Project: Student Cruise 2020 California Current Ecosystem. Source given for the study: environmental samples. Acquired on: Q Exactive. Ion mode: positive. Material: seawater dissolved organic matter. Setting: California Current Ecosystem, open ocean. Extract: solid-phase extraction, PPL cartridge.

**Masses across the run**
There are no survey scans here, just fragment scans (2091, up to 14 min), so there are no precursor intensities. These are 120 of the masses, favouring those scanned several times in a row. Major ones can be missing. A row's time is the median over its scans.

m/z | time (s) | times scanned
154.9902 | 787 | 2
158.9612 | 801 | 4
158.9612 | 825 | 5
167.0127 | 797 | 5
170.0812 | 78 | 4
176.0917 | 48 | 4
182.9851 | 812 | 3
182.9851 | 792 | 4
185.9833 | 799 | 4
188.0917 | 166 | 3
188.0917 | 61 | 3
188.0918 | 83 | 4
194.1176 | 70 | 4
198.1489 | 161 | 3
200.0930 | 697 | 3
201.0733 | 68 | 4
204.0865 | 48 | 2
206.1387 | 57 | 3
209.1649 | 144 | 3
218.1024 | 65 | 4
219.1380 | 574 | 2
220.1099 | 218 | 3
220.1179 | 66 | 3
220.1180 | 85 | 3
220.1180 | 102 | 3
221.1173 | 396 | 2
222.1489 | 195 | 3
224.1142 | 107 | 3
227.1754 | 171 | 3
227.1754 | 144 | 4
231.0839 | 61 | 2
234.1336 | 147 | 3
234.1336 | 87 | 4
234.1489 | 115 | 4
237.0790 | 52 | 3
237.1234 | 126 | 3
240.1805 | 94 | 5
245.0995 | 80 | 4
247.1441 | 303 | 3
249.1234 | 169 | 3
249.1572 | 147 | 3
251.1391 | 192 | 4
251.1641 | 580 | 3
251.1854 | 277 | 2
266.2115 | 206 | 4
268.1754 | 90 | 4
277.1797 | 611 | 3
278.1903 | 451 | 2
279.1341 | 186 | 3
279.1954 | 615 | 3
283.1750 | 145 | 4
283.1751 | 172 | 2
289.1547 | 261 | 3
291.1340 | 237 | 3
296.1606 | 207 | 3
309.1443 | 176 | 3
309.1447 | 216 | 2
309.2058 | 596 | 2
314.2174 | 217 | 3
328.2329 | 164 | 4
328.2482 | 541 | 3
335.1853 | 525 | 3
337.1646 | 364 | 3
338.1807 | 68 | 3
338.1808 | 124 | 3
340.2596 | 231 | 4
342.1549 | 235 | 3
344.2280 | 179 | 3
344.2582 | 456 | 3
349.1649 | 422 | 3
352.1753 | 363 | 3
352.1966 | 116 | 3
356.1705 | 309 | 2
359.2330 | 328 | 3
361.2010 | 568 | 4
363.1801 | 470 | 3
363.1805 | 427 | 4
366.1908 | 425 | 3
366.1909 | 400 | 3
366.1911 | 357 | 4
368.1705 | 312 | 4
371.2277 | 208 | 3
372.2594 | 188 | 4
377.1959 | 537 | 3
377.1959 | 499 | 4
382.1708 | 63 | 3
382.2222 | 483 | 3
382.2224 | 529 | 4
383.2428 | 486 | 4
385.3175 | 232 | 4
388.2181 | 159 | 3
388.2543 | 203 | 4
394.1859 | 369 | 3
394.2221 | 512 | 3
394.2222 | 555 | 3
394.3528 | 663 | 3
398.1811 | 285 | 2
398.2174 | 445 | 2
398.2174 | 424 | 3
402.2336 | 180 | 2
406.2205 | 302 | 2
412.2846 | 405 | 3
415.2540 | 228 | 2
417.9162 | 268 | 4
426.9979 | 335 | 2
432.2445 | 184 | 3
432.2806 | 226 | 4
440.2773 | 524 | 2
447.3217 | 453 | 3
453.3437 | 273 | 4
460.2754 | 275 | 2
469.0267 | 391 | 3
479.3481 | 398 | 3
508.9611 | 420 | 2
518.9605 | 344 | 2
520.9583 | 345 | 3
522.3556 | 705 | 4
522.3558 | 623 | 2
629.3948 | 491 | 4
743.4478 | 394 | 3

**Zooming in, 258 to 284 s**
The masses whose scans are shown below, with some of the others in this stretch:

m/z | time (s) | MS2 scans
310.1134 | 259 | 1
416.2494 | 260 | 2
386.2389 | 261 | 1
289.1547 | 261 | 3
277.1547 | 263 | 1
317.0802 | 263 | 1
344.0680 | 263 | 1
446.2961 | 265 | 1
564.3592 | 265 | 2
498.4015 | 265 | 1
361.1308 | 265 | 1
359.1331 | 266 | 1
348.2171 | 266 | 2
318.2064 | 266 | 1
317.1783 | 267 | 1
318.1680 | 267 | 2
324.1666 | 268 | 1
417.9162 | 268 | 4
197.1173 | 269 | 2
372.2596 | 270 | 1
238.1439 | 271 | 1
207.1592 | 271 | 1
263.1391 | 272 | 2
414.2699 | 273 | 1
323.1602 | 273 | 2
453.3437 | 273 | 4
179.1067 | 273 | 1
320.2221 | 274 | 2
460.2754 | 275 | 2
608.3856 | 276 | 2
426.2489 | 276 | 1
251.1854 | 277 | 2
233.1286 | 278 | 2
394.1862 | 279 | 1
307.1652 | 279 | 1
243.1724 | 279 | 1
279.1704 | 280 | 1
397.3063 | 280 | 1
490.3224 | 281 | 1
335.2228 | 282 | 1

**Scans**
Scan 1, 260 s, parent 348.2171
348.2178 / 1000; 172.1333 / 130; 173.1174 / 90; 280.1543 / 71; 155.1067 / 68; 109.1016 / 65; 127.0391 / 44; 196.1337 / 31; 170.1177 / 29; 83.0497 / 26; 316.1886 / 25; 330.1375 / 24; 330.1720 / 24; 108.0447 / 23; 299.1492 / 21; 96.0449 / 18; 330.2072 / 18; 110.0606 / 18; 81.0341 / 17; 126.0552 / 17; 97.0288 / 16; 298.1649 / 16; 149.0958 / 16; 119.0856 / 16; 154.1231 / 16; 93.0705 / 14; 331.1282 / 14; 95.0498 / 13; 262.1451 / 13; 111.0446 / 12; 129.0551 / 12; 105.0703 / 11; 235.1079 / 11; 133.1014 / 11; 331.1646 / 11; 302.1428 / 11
Composition C20H30NO4+; not identified further.
Peak assignments:
- 81.0341 C5H5O+
- 83.0497 C5H7O+
- 93.0705 C7H9+
- 95.0498 C6H7O+
- 96.0449 C5H6NO+
- 97.0288 C5H5O2+
- 105.0703 C8H9+
- 108.0447 C6H6NO+
- 109.1016 C8H13+
- 110.0606 C6H8NO+
- 111.0446 C6H7O2+
- 119.0856 C9H11+
- 126.0552 C6H8NO2+
- 127.0391 C6H7O3+
- 129.0551 C6H9O3+
- 149.0958 C10H13O+
- 154.1231 C9H16NO+
- 155.1067 C9H15O2+
- 170.1177 C9H16NO2+
- 172.1333 C9H18NO2+
- 173.1174 C9H17O3+
- 196.1337 C11H18NO2+
- 262.1451 C15H20NO3+ (loss of C5H10O)
- 280.1543 C15H22NO4+ (loss of C5H8)
- 330.2072 C20H28NO3+ (loss of H2O)
- 348.2178 precursor

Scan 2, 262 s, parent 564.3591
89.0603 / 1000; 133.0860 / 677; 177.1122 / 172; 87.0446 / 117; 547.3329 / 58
C24H50O13, seen as [M+NH4]+. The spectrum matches dodecaethylene glycol, OCCOCCOCCOCCOCCOCCOCCOCCOCCOCCOCCOCCO (MSI level 2). Class: Organic oxygen compounds / Organooxygen compounds.
Peak assignments:
- 87.0446 C4H7O2+
- 89.0603 C4H9O2+
- 177.1122 C8H17O4+
- 547.3329 C24H51O13+ (loss of NH3)

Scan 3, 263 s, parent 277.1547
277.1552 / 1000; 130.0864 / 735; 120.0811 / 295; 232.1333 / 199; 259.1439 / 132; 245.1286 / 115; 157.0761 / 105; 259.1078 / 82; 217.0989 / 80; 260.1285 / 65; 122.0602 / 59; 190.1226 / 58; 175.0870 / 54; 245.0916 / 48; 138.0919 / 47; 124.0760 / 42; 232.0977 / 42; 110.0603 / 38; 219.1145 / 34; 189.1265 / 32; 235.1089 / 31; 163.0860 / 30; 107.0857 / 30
Ion formula probably C15H21N2O3+.
Peak assignments:
- 107.0857 C8H11+
- 110.0603 C6H8NO+
- 120.0811 C8H10N+
- 122.0602 C7H8NO+
- 124.0760 C7H10NO+
- 130.0864 C6H12NO2+
- 138.0919 C8H12NO+
- 157.0761 C10H9N2+
- 175.0870 C10H11N2O+
- 190.1226 C12H16NO+ (loss of C3H5NO2)
- 232.0977 C13H14NO3+ (loss of C2H7N)
- 232.1333 C14H18NO2+ (loss of CH3NO)
- 235.1089 C12H15N2O3+ (loss of C3H6)
- 245.1286 C14H17N2O2+ (loss of CH4O)
- 260.1285 C15H18NO3+ (loss of NH3)
- 277.1552 precursor

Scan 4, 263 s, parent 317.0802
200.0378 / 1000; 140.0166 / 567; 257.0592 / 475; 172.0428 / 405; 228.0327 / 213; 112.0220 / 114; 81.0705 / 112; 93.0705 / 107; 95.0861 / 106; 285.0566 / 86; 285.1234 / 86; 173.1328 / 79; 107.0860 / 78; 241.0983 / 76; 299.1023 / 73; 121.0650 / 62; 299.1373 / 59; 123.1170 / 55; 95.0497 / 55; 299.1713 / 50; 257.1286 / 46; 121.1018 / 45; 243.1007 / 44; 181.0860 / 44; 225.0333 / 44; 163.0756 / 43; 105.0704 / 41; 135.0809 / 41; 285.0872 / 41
C12H17N2O6S+; most likely C12H16N2O6S as [M+H]+. No structure assigned. Likely class: Carboxylic acids and derivatives.
Peak assignments:
- 81.0705 C6H9+
- 93.0705 C7H9+
- 95.0497 C6H7O+
- 95.0861 C7H11+
- 105.0704 C8H9+
- 107.0860 C8H11+
- 112.0220 C5H6NS+
- 121.0650 C8H9O+
- 121.1018 C9H13+
- 123.1170 C9H15+
- 135.0809 C9H11O+
- 140.0166 C6H6NOS+
- 163.0756 C10H11O2+
- 172.0428 C7H10NO2S+
- 181.0860 C10H13O3+
- 200.0378 C8H10NO3S+
- 225.0333 C9H9N2O3S+ (loss of C3H8O3)
- 228.0327 C9H10NO4S+ (loss of C3H7NO2)
- 257.0592 C10H13N2O4S+ (loss of C2H4O2)

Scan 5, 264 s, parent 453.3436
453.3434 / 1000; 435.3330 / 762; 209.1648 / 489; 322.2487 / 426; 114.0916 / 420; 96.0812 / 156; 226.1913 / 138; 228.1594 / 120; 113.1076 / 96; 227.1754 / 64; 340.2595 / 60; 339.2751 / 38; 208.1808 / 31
Composition C24H45N4O4+; not identified further. Likely class: Lactams.
Peak assignments:
- 96.0812 C6H10N+
- 113.1076 C6H13N2+
- 114.0916 C6H12NO+
- 208.1808 C12H22N3+
- 209.1648 C12H21N2O+
- 226.1913 C12H24N3O+
- 227.1754 C12H23N2O2+
- 228.1594 C12H22NO3+
- 322.2487 C18H32N3O2+
- 340.2595 C18H34N3O3+
- 435.3330 C24H43N4O3+ (loss of H2O)
- 453.3434 precursor

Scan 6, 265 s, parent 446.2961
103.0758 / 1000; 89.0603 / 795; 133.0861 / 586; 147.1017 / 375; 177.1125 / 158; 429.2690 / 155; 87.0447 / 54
C19H44NO10+; most likely C19H40O10 as [M+NH4]+. No structure assigned. Likely class: Organooxygen compounds.
Ranked candidates for C19H40O10 [M+NH4]+:
- nonaethylene glycol monomethyl ether, COCCOCCOCCOCCOCCOCCOCCOCCOCCO, p=0.50
- other, p=0.50
Peak assignments:
- 87.0447 C4H7O2+
- 89.0603 C4H9O2+
- 103.0758 C5H11O2+
- 147.1017 C7H15O3+
- 177.1125 C8H17O4+

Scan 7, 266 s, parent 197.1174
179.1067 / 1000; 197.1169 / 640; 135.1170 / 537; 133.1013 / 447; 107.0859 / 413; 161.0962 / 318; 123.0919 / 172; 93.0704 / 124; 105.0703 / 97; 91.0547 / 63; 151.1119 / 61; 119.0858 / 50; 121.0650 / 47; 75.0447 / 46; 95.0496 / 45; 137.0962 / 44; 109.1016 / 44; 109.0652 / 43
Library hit: Loliolide; C11H16O3; [M+H]+; CC1(C)CC(O)CC2(C)OC(=O)C=C12. Class: Organoheterocyclic compounds / Benzofurans.
Peak assignments:
- 91.0547 C7H7+
- 93.0704 C7H9+
- 95.0496 C6H7O+
- 105.0703 C8H9+ (loss of C3H8O3)
- 107.0859 C8H11+ (loss of C3H6O3)
- 109.0652 C7H9O+ (loss of C4H8O2)
- 109.1016 C8H13+ (loss of C3H4O3)
- 119.0858 C9H11+ (loss of C2H6O3)
- 121.0650 C8H9O+ (loss of C3H8O2)
- 135.1170 C10H15+ (loss of CH2O3)
- 137.0962 C9H13O+ (loss of C2H4O2)
- 151.1119 C10H15O+ (loss of CH2O2)
- 161.0962 C11H13O+ (loss of 2 H2O)
- 179.1067 C11H15O2+ (loss of H2O)
- 197.1169 precursor

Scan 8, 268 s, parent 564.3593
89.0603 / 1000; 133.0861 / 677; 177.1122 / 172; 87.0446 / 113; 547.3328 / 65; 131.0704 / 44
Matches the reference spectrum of dodecaethylene glycol. Formula C24H50O13, ion [M+NH4]+, structure C(COCCOCCOCCOCCOCCOCCOCCOCCO)OCCOCCOCCO. (Organic oxygen compounds > Organooxygen compounds).
Peak assignments:
- 87.0446 C4H7O2+
- 89.0603 C4H9O2+
- 131.0704 C6H11O3+
- 177.1122 C8H17O4+
- 547.3328 C24H51O13+ (loss of NH3)

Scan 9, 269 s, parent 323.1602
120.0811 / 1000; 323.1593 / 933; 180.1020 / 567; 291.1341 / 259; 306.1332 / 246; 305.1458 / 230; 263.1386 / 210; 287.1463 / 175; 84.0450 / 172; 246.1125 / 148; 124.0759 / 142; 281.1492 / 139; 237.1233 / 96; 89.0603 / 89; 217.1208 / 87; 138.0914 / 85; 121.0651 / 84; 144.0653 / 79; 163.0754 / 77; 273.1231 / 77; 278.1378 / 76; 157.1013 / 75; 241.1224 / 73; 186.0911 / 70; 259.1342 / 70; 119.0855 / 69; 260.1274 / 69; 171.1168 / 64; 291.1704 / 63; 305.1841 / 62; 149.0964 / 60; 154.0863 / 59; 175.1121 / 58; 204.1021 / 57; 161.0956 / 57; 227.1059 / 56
Composition C16H23N2O5+; not identified further. Likely class: Carboxylic acids and derivatives.
Peak assignments:
- 84.0450 C4H6NO+
- 89.0603 C4H9O2+
- 119.0855 C9H11+
- 120.0811 C8H10N+
- 121.0651 C8H9O+
- 124.0759 C7H10NO+
- 138.0914 C8H12NO+
- 144.0653 C6H10NO3+
- 149.0964 C10H13O+
- 154.0863 C8H12NO2+
- 157.1013 C12H13+
- 161.0956 C11H13O+
- 163.0754 C10H11O2+
- 171.1168 C13H15+
- 175.1121 C12H15O+
- 180.1020 C10H14NO2+
- 186.0911 C12H12NO+
- 204.1021 C12H14NO2+
- 237.1233 C12H17N2O3+ (loss of C4H6O2)
- 246.1125 C14H16NO3+ (loss of C2H7NO2)
- 291.1341 C15H19N2O4+ (loss of CH4O)
- 323.1593 precursor

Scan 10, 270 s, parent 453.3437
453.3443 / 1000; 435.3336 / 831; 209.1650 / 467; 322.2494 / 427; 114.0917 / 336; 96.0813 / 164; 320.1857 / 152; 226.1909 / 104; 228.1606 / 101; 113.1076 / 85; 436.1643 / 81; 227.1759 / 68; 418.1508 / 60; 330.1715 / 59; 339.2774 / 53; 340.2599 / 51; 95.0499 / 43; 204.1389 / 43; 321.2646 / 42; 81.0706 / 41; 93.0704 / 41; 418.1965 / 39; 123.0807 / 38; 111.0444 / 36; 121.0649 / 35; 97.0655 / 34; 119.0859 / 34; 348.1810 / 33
Composition C24H45N4O4+; not identified further. Likely class: Lactams.
Peak assignments:
- 81.0706 C6H9+
- 93.0704 C7H9+
- 95.0499 C6H7O+
- 96.0813 C6H10N+
- 97.0655 C6H9O+
- 111.0444 C6H7O2+
- 113.1076 C6H13N2+
- 114.0917 C6H12NO+
- 119.0859 C9H11+
- 121.0649 C8H9O+
- 123.0807 C8H11O+
- 204.1389 C13H18NO+
- 209.1650 C12H21N2O+
- 227.1759 C12H23N2O2+
- 228.1606 C12H22NO3+
- 322.2494 C18H32N3O2+
- 339.2774 C18H35N4O2+
- 340.2599 C18H34N3O3+
- 435.3336 C24H43N4O3+ (loss of H2O)
- 453.3443 precursor

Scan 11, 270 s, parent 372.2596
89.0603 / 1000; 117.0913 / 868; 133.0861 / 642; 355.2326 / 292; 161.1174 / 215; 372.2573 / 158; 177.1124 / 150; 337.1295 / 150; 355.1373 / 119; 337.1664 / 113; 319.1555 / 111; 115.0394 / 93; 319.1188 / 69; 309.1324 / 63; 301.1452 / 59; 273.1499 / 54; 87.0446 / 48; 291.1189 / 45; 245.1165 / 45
C16H38NO8+; most likely C16H34O8 as [M+NH4]+. No structure assigned. Likely class: Organooxygen compounds.
Ranked candidates for C16H34O8 [M+NH4]+:
- CCOCCOCCOCCOCCOCCOCCOCCO, p=0.44
- other, p=0.56
Peak assignments:
- 87.0446 C4H7O2+
- 89.0603 C4H9O2+
- 115.0394 C5H7O3+
- 117.0913 C6H13O2+
- 161.1174 C8H17O3+
- 177.1124 C8H17O4+
- 355.2326 C16H35O8+ (loss of NH3)
- 372.2573 precursor

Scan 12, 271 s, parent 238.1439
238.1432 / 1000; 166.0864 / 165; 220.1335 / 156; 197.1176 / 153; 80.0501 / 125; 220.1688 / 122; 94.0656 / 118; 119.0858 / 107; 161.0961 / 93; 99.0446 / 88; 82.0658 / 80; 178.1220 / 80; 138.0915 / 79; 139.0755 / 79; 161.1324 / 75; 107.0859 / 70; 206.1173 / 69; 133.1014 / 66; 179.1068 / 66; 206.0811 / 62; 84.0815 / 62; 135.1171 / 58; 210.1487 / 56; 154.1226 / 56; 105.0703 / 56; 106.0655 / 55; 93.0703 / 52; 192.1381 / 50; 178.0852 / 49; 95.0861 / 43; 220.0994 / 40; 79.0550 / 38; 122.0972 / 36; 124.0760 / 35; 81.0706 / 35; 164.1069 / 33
Composition C13H20NO3+; not identified further.
Peak assignments:
- 79.0550 C6H7+
- 80.0501 C5H6N+
- 81.0706 C6H9+
- 82.0658 C5H8N+
- 84.0815 C5H10N+
- 93.0703 C7H9+
- 94.0656 C6H8N+
- 95.0861 C7H11+
- 99.0446 C5H7O2+
- 105.0703 C8H9+
- 106.0655 C7H8N+
- 107.0859 C8H11+
- 119.0858 C9H11+
- 122.0972 C8H12N+
- 124.0760 C7H10NO+
- 135.1171 C10H15+
- 138.0915 C8H12NO+
- 139.0755 C8H11O2+ (loss of C5H9NO)
- 154.1226 C9H16NO+ (loss of C4H4O2)
- 161.0961 C11H13O+ (loss of C2H7NO2)
- 161.1324 C12H17+ (loss of CH3NO3)
- 164.1069 C10H14NO+ (loss of C3H6O2)
- 166.0864 C9H12NO2+ (loss of C4H8O)
- 179.1068 C11H15O2+ (loss of C2H5NO)
- 192.1381 C12H18NO+ (loss of CH2O2)
- 197.1176 C11H17O3+ (loss of C2H3N)
- 206.1173 C12H16NO2+ (loss of CH4O)
- 210.1487 C12H20NO2+ (loss of CO)
- 220.1335 C13H18NO2+ (loss of H2O)
- 238.1432 precursor

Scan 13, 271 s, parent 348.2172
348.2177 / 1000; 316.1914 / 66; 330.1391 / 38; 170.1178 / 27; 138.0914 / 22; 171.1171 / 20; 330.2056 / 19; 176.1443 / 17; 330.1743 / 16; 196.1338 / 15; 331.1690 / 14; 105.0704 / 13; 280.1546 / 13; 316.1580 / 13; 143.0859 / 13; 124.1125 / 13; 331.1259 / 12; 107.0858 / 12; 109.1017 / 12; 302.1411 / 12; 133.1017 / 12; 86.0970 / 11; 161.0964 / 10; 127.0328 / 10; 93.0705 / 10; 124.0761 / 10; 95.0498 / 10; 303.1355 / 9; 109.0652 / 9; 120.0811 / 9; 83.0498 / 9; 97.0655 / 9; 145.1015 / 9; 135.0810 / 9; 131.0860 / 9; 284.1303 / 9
Composition C20H30NO4+; not identified further.
Peak assignments:
- 83.0498 C5H7O+
- 86.0970 C5H12N+
- 93.0705 C7H9+
- 95.0498 C6H7O+
- 97.0655 C6H9O+
- 105.0704 C8H9+
- 107.0858 C8H11+
- 109.0652 C7H9O+
- 109.1017 C8H13+
- 120.0811 C8H10N+
- 124.0761 C7H10NO+
- 124.1125 C8H14N+
- 131.0860 C10H11+
- 135.0810 C9H11O+
- 138.0914 C8H12NO+
- 143.0859 C11H11+
- 145.1015 C11H13+
- 161.0964 C11H13O+
- 170.1178 C9H16NO2+
- 171.1171 C13H15+
- 176.1443 C12H18N+
- 196.1338 C11H18NO2+
- 280.1546 C15H22NO4+ (loss of C5H8)
- 316.1914 C19H26NO3+ (loss of CH4O)
- 348.2177 precursor

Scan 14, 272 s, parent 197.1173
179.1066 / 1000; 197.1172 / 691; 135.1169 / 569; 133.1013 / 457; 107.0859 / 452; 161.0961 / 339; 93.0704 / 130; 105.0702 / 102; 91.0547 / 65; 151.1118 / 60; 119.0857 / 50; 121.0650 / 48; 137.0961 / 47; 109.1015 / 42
Neutral formula C11H16O3 ([M+H]+); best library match Loliolide, SMILES CC12CC(O)CC(C)(C)C1=CC(=O)O2. Belongs to Organoheterocyclic compounds > Benzofurans.
Peak assignments:
- 91.0547 C7H7+
- 93.0704 C7H9+
- 105.0702 C8H9+ (loss of C3H8O3)
- 107.0859 C8H11+ (loss of C3H6O3)
- 109.1015 C8H13+ (loss of C3H4O3)
- 119.0857 C9H11+ (loss of C2H6O3)
- 121.0650 C8H9O+ (loss of C3H8O2)
- 135.1169 C10H15+ (loss of CH2O3)
- 137.0961 C9H13O+ (loss of C2H4O2)
- 151.1118 C10H15O+ (loss of CH2O2)
- 161.0961 C11H13O+ (loss of 2 H2O)
- 179.1066 C11H15O2+ (loss of H2O)
- 197.1172 precursor

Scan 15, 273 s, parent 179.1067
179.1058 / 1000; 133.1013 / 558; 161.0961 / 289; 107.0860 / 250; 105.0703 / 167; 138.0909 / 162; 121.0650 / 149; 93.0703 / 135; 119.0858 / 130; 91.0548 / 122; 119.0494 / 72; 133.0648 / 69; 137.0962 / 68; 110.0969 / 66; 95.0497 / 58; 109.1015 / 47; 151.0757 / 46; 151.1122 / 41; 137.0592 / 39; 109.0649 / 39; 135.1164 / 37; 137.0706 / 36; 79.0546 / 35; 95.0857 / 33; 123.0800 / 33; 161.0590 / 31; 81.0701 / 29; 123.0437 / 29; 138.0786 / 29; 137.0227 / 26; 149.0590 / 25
Comes out with scan 7, and the two masses fit one molecule, C11H16O3, as [M+H]+ there and [M+H-H2O]+ here. That would make the ion C11H15O2+.
Peak assignments:
- 79.0546 C6H7+
- 81.0701 C6H9+ (loss of C5H6O2)
- 91.0548 C7H7+ (loss of C4H8O2)
- 93.0703 C7H9+ (loss of C4H6O2)
- 95.0497 C6H7O+ (loss of C5H8O)
- 95.0857 C7H11+ (loss of C4H4O2)
- 105.0703 C8H9+ (loss of C3H6O2)
- 107.0860 C8H11+ (loss of C3H4O2)
- 109.0649 C7H9O+ (loss of C4H6O)
- 109.1015 C8H13+ (loss of C3H2O2)
- 119.0494 C8H7O+ (loss of C3H8O)
- 119.0858 C9H11+ (loss of C2H4O2)
- 121.0650 C8H9O+ (loss of C3H6O)
- 123.0437 C7H7O2+ (loss of C4H8)
- 123.0800 C8H11O+ (loss of C3H4O)
- 133.0648 C9H9O+ (loss of C2H6O)
- 135.1164 C10H15+ (loss of CO2)
- 137.0592 C8H9O2+ (loss of C3H6)
- 137.0962 C9H13O+ (loss of C2H2O)
- 151.0757 C9H11O2+ (loss of C2H4)
- 151.1122 C10H15O+ (loss of CO)
- 161.0961 C11H13O+ (loss of H2O)
- 179.1058 precursor

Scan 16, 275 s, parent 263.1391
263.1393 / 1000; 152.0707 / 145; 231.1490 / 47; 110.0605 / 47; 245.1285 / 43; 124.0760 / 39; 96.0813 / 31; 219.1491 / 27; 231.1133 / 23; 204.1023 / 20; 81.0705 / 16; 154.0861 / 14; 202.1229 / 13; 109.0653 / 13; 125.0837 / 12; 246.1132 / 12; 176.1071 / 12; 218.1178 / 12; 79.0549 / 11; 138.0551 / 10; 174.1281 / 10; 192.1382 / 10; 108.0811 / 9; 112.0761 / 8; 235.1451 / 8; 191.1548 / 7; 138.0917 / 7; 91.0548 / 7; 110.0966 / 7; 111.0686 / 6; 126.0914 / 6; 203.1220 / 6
Composition C14H19N2O3+; not identified further.
Peak assignments:
- 79.0549 C6H7+
- 81.0705 C6H9+
- 91.0548 C7H7+
- 96.0813 C6H10N+
- 108.0811 C7H10N+
- 109.0653 C7H9O+
- 110.0605 C6H8NO+
- 110.0966 C7H12N+
- 112.0761 C6H10NO+
- 124.0760 C7H10NO+
- 126.0914 C7H12NO+
- 138.0551 C7H8NO2+
- 138.0917 C8H12NO+
- 152.0707 C8H10NO2+
- 154.0861 C8H12NO2+
- 174.1281 C12H16N+ (loss of C2H3NO3)
- 176.1071 C11H14NO+ (loss of C3H5NO2)
- 191.1548 C12H19N2+ (loss of C2O3)
- 192.1382 C12H18NO+ (loss of C2HNO2)
- 202.1229 C13H16NO+ (loss of CH3NO2)
- 204.1023 C12H14NO2+ (loss of C2H5NO)
- 218.1178 C13H16NO2+ (loss of CH3NO)
- 219.1491 C13H19N2O+ (loss of CO2)
- 231.1133 C13H15N2O2+ (loss of CH4O)
- 235.1451 C13H19N2O2+ (loss of CO)
- 245.1285 C14H17N2O2+ (loss of H2O)
- 246.1132 C14H16NO3+ (loss of NH3)
- 263.1393 precursor

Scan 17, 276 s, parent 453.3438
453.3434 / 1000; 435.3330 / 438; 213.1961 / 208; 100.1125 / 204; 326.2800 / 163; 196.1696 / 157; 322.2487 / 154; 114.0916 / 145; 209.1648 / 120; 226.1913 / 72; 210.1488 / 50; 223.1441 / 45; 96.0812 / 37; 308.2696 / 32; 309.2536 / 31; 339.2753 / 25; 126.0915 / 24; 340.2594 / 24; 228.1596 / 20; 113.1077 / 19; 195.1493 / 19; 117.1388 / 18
C24H45N4O4+; most likely C24H44N4O4 as [M+H]+. No structure assigned. Likely class: Lactams.
Ranked candidates for C24H44N4O4 [M+H]+:
- O=C1CCCCCNC(=O)CCCCCNC(=O)CCCCC(=O)NCCCCCCN1 (in silico), p=0.09
- O=C1CCCCC(=O)NCCCCCCNC(=O)CCCCC(=O)NCCCCCCN1, p=0.08
- O=C1CCCCCNC(=O)CCCCCNC(=O)CCCCCNC(=O)CCCCCN1, p=0.06
- other, p=0.77
Peak assignments:
- 96.0812 C6H10N+
- 100.1125 C6H14N+
- 113.1077 C6H13N2+
- 114.0916 C6H12NO+
- 117.1388 C6H17N2+
- 126.0915 C7H12NO+
- 195.1493 C11H19N2O+
- 196.1696 C12H22NO+
- 209.1648 C12H21N2O+
- 210.1488 C12H20NO2+
- 213.1961 C12H25N2O+
- 223.1441 C12H19N2O2+
- 226.1913 C12H24N3O+
- 228.1596 C12H22NO3+
- 308.2696 C18H34N3O+
- 309.2536 C18H33N2O2+
- 326.2800 C18H36N3O2+
- 339.2753 C18H35N4O2+
- 340.2594 C18H34N3O3+
- 435.3330 C24H43N4O3+ (loss of H2O)
- 453.3434 precursor

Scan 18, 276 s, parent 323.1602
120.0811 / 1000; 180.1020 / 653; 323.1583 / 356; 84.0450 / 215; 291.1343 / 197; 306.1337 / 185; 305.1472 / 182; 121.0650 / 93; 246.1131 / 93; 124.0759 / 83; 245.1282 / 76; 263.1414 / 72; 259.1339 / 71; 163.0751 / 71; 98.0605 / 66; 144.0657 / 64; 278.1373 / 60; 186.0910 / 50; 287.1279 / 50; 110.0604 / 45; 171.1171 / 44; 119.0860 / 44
C16H23N2O5+; most likely C16H22N2O5 as [M+H]+. No structure assigned. Likely class: Carboxylic acids and derivatives.
Ranked candidates for C16H22N2O5 [M+H]+:
- COC(=O)C(N)CCC(=O)NC(Cc1ccccc1)C(=O)OC (in silico), p=0.19
- other, p=0.81
Peak assignments:
- 84.0450 C4H6NO+
- 98.0605 C5H8NO+
- 110.0604 C6H8NO+
- 119.0860 C9H11+
- 120.0811 C8H10N+
- 121.0650 C8H9O+
- 124.0759 C7H10NO+
- 144.0657 C6H10NO3+
- 163.0751 C10H11O2+
- 171.1171 C13H15+
- 180.1020 C10H14NO2+
- 186.0910 C12H12NO+
- 246.1131 C14H16NO3+ (loss of C2H7NO2)
- 291.1343 C15H19N2O4+ (loss of CH4O)
- 306.1337 C16H20NO5+ (loss of NH3)
- 323.1583 precursor

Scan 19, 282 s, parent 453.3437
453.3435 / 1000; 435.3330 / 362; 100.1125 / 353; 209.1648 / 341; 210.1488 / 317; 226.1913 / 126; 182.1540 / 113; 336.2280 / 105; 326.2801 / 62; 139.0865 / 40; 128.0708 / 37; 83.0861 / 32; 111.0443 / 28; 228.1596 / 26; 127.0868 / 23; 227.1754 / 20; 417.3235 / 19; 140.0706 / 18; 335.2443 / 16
Composition C24H45N4O4+; not identified further. Likely class: Lactams.
Peak assignments:
- 83.0861 C6H11+
- 100.1125 C6H14N+
- 111.0443 C6H7O2+
- 127.0868 C6H11N2O+
- 128.0708 C6H10NO2+
- 139.0865 C7H11N2O+
- 140.0706 C7H10NO2+
- 182.1540 C11H20NO+
- 209.1648 C12H21N2O+
- 210.1488 C12H20NO2+
- 226.1913 C12H24N3O+
- 227.1754 C12H23N2O2+
- 228.1596 C12H22NO3+
- 326.2801 C18H36N3O2+
- 335.2443 C18H31N4O2+
- 336.2280 C18H30N3O3+
- 417.3235 C24H41N4O2+ (loss of 2 H2O)
- 435.3330 C24H43N4O3+ (loss of H2O)
- 453.3435 precursor

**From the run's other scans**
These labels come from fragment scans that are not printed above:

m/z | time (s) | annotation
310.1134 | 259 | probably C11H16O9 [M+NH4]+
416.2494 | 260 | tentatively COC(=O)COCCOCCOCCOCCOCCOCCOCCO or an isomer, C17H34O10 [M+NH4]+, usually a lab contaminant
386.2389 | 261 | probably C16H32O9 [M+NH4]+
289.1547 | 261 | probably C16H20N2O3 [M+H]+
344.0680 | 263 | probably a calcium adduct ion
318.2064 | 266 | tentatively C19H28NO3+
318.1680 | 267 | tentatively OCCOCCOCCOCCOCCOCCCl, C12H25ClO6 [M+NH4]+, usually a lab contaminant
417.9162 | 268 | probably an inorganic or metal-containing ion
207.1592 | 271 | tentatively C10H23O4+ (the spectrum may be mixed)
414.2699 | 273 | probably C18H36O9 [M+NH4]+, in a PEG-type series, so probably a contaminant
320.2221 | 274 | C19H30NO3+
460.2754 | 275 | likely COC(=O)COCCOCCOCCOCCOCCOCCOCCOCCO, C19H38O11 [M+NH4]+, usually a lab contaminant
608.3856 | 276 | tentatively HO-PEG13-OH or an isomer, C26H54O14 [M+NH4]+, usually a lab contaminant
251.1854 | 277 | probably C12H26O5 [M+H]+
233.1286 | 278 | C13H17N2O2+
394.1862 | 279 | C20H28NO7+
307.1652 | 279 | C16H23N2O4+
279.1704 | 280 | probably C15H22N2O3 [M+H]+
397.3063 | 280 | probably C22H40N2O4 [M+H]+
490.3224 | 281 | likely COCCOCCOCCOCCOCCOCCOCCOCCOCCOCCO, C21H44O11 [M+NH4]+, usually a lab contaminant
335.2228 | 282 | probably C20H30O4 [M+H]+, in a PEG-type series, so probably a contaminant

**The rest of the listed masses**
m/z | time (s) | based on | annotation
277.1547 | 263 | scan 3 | tentatively C15H21N2O3+
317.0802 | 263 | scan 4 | probably C12H16N2O6S [M+H]+
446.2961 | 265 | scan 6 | probably C19H40O10 [M+NH4]+, in a PEG-type series, so probably a contaminant
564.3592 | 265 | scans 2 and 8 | putatively dodecaethylene glycol, C24H50O13 [M+NH4]+, usually a lab contaminant
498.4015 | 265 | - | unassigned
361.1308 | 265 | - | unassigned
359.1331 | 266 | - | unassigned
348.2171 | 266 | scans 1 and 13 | C20H30NO4+
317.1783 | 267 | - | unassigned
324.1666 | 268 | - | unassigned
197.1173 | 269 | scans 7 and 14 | putatively Loliolide, C11H16O3 [M+H]+
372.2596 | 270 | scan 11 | probably C16H34O8 [M+NH4]+
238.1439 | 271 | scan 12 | C13H20NO3+
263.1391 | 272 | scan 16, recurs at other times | C14H19N2O3+ (perhaps background, or a peak's tail)
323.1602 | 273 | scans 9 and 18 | probably C16H22N2O5 [M+H]+
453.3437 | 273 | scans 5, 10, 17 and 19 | probably C24H44N4O4 [M+H]+
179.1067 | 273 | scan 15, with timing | probably [M+H-H2O]+ of the molecule that gives 197.1173 (putatively Loliolide)
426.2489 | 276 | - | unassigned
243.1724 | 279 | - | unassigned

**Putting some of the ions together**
- At 269 s, 2 masses probably come from one molecule, putatively Loliolide (C11H16O3): 197.1173 [M+H]+ and 179.1067 [M+H-H2O]+.